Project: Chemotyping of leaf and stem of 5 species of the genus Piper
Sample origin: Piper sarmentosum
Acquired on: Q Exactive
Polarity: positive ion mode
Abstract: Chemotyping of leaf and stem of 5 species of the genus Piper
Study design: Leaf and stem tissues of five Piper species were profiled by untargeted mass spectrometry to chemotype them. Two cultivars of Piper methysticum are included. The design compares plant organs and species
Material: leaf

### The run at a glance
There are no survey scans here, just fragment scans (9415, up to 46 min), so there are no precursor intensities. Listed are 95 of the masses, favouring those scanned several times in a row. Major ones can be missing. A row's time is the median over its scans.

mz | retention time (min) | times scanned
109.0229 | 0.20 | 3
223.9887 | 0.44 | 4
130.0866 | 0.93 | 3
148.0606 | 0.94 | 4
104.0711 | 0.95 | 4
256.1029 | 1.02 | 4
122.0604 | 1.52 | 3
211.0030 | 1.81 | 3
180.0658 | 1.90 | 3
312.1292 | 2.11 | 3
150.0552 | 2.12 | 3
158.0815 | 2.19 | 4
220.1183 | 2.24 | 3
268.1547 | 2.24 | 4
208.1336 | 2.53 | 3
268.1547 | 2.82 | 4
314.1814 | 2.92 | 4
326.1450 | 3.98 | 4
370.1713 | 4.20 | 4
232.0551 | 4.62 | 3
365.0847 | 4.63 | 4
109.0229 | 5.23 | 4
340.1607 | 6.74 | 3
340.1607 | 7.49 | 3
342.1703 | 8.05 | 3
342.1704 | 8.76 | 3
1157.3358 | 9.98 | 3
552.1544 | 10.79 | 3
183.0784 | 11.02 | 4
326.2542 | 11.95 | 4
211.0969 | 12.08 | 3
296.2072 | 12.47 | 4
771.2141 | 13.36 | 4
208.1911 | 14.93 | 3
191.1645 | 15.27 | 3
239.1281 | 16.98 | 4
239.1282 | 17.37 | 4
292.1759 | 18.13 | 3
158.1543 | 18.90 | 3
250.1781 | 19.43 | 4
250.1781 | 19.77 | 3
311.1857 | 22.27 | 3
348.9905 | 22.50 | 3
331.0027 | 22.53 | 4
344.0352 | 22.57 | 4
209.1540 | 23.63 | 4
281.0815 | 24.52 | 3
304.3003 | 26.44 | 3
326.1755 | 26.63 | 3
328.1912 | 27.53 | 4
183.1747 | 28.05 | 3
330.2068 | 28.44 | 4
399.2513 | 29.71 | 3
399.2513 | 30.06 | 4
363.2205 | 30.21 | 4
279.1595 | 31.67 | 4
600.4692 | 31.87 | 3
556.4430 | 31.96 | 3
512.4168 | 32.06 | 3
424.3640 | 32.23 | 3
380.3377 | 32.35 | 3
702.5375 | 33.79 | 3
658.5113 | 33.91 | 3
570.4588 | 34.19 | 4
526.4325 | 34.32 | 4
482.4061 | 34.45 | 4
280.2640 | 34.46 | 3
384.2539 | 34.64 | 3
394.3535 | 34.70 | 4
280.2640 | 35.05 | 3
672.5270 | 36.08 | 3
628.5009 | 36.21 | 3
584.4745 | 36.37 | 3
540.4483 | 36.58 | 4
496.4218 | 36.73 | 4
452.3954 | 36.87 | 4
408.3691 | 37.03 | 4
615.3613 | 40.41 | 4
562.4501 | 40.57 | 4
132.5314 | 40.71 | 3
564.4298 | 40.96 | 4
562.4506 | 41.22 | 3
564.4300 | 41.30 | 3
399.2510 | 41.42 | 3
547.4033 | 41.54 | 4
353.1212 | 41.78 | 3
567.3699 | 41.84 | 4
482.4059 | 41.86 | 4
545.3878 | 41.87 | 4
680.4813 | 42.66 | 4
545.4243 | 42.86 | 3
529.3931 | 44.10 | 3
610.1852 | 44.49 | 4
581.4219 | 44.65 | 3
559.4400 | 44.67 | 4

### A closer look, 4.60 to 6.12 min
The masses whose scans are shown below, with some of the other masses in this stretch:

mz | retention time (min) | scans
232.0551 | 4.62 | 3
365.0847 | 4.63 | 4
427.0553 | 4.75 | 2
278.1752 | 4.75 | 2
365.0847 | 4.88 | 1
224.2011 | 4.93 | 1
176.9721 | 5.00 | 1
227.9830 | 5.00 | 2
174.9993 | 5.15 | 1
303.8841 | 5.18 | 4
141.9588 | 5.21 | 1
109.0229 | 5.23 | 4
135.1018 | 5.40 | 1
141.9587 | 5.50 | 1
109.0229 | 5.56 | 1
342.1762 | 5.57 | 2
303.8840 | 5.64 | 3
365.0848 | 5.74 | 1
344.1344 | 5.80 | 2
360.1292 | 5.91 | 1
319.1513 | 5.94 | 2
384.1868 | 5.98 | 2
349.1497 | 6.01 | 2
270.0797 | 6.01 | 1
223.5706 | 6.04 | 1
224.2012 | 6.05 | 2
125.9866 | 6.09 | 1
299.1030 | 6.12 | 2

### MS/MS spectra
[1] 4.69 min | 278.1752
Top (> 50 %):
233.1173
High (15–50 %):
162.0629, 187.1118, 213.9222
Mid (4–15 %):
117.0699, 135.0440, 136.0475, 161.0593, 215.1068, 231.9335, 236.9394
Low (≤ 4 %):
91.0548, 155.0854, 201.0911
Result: Composition C16H24NO3+; not identified further.

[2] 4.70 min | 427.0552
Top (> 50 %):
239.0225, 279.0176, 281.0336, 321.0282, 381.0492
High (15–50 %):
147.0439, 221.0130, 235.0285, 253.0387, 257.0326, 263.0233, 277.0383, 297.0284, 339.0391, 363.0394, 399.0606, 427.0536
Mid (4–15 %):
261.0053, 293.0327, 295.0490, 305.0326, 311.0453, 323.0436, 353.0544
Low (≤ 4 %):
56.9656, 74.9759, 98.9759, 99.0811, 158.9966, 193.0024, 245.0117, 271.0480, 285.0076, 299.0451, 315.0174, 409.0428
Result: Likely metal adduct ion.

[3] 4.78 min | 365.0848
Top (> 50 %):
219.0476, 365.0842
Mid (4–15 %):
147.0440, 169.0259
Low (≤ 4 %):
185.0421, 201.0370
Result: Ion C15H18NaO9+, likely [M+Na]+ of C15H18O9; structure open.
Possible structures for C15H18O9 [M+Na]+ (probability): O=C(C=Cc1ccc(O)cc1)OC(=O)C(O)C(O)C(O)C(O)CO: 0.09; O=C(C=Cc1ccc(O)cc1)OC(C(=O)O)C(O)C(O)C(O)CO (in silico): 0.07; O=C(C=Cc1ccc(O)cc1)OOCC1OC(O)C(O)C(O)C1O (in silico): 0.03; not listed: 0.81

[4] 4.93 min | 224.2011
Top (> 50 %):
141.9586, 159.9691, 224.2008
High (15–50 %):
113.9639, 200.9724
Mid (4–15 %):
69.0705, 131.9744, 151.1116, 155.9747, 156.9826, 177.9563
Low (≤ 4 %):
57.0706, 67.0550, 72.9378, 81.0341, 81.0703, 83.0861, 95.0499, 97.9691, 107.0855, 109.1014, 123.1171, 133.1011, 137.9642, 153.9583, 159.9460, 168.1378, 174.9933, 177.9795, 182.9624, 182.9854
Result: Composition C14H26NO+; not identified further. Much of the strong signal is not assigned to this ion.

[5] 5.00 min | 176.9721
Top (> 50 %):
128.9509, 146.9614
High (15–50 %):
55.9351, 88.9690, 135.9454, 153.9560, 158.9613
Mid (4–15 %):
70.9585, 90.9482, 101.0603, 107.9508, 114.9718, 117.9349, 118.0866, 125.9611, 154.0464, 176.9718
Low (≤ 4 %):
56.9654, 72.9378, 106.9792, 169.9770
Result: Likely inorganic or metal-containing ion.

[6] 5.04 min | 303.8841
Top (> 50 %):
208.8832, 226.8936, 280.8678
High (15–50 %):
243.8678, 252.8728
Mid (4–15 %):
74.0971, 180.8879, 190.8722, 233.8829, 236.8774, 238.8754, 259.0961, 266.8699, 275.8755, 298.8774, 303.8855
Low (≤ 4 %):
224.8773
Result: Likely inorganic or metal-containing ion.

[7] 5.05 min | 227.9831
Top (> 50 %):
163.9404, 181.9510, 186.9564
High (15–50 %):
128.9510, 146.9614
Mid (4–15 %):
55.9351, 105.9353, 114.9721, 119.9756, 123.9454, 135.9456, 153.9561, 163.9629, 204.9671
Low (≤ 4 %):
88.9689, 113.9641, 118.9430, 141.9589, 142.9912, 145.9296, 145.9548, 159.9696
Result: Likely inorganic or metal-containing ion.

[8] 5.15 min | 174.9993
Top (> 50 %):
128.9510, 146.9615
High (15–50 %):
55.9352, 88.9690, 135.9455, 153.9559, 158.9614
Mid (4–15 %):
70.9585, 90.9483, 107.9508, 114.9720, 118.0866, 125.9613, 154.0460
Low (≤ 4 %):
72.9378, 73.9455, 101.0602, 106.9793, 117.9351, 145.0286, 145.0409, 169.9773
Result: Likely inorganic or metal-containing ion.

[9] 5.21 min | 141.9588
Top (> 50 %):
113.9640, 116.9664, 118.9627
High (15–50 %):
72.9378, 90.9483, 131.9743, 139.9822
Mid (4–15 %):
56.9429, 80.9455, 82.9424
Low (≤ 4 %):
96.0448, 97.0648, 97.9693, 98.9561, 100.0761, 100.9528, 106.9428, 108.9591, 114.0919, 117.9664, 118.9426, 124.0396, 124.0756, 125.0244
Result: Likely inorganic or metal-containing ion.

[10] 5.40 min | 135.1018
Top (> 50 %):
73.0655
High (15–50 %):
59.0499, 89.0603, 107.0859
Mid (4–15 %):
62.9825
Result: Ion C6H15O3+, likely [M+H]+ of C6H14O3; structure open.
Possible structures for C6H14O3 [M+H]+ (probability): 2-(2-Ethoxyethoxy)ethanol, CCOCCOCCO: 0.58; not listed: 0.42

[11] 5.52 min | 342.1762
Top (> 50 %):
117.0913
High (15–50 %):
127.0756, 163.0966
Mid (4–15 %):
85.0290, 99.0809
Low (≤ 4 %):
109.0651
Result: Ion C13H28NO9+, likely [M+NH4]+ of C13H24O9; structure open. Class: Fatty Acyls.

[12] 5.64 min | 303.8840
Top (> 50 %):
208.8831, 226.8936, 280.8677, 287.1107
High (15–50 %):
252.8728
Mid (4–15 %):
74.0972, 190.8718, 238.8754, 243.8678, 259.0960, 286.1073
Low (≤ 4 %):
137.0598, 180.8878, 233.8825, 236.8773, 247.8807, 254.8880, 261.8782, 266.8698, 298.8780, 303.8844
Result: Likely inorganic or metal-containing ion.

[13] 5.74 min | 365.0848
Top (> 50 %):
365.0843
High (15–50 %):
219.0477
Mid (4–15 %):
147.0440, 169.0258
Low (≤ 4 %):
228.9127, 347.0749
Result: Ion C15H18NaO9+, likely [M+Na]+ of C15H18O9; structure open.
Possible structures for C15H18O9 [M+Na]+ (probability): O=C(C=Cc1ccc(O)cc1)OC(=O)C(O)C(O)C(O)C(O)CO: 0.09; O=C(C=Cc1ccc(O)cc1)OC(C(=O)O)C(O)C(O)C(O)CO (in silico): 0.07; O=C(C=Cc1ccc(O)cc1)OOCC1OC(O)C(O)C(O)C1O (in silico): 0.03; not listed: 0.81

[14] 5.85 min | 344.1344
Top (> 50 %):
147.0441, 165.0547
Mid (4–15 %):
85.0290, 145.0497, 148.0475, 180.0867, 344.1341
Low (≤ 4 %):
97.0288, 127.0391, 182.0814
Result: Ion C15H22NO8+, likely [M+NH4]+ of C15H18O8; structure open.

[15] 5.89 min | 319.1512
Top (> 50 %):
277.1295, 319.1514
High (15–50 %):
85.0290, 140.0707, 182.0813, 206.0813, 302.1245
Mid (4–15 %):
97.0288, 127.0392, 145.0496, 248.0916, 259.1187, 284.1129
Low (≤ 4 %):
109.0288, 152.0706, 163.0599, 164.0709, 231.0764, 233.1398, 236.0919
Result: Ion C13H23N2O7+, likely [M+NH4]+ of C13H19NO7; structure open. This scan alone may not settle the call.
Possible structures for C13H19NO7 [M+NH4]+ (probability): CCC1=C(C)C(=O)N(C2OC(CO)C(O)C(O)C2O)C1=O: 0.34; not listed: 0.66

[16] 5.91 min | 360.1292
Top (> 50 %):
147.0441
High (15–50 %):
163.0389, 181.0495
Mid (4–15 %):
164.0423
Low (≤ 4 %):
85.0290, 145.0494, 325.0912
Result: Formula C15H18O9 ([M+NH4]+), rings plus double bonds: 7. No structure assigned.

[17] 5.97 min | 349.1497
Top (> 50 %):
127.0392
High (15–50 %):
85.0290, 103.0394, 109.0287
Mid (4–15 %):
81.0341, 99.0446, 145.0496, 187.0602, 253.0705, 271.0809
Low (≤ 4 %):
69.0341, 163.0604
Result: Composition C15H25O9+; not identified further.

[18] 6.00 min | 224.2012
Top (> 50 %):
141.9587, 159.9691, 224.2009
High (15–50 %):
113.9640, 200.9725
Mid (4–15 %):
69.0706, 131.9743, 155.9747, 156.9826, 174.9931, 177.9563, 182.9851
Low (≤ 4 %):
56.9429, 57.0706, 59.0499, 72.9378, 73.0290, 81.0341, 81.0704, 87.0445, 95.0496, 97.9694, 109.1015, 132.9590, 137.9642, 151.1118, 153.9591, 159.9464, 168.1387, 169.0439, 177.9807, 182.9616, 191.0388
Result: Composition C14H26NO+; not identified further. Much of the strong signal is not assigned to this ion.

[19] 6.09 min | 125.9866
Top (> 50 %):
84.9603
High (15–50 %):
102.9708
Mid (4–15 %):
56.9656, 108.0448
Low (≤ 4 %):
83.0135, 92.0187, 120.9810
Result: Probably not a sample metabolite as such: calcium adduct ion, CaC3H4NO2+.

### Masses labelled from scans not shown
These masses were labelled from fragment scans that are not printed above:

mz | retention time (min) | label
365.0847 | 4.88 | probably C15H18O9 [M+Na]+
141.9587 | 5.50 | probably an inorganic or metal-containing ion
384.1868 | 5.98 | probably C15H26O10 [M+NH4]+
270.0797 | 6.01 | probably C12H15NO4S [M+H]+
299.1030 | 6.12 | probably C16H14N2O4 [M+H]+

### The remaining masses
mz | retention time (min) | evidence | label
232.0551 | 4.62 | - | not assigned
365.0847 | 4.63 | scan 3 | probably C15H18O9 [M+Na]+
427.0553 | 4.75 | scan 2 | probably a metal adduct ion
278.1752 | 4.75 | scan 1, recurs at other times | C16H24NO3+ (perhaps background, or a peak's tail)
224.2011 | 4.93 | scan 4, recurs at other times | probably C14H26NO+ (the spectrum may be mixed) (perhaps background, or a peak's tail)
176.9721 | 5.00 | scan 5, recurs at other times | probably an inorganic or metal-containing ion (perhaps background, or a peak's tail)
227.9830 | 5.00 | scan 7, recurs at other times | probably an inorganic or metal-containing ion (perhaps background, or a peak's tail)
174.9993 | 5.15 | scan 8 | probably an inorganic or metal-containing ion
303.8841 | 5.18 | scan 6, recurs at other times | probably an inorganic or metal-containing ion (perhaps background, or a peak's tail)
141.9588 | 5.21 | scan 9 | probably an inorganic or metal-containing ion
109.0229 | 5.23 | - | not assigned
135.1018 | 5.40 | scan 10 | probably C6H14O3 [M+H]+
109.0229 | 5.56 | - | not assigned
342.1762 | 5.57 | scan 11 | probably C13H24O9 [M+NH4]+
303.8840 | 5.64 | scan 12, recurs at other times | probably an inorganic or metal-containing ion (perhaps background, or a peak's tail)
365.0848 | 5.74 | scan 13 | probably C15H18O9 [M+Na]+
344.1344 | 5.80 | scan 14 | probably C15H18O8 [M+NH4]+
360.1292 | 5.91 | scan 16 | probably C15H18O9 [M+NH4]+
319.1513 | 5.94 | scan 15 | probably C13H19NO7 [M+NH4]+
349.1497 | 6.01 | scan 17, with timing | probably [M+H-H2O]+ of the molecule that gives 384.1868 (C15H26O10)
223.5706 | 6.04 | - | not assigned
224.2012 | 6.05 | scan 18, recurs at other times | probably C14H26NO+ (the spectrum may be mixed) (perhaps background, or a peak's tail)
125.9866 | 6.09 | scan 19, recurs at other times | probably a calcium adduct ion (perhaps background, or a peak's tail)

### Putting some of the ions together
- At 5.98 min, 2 masses probably come from one molecule, C15H26O10: 384.1868 [M+NH4]+ and 349.1497 [M+H-H2O]+.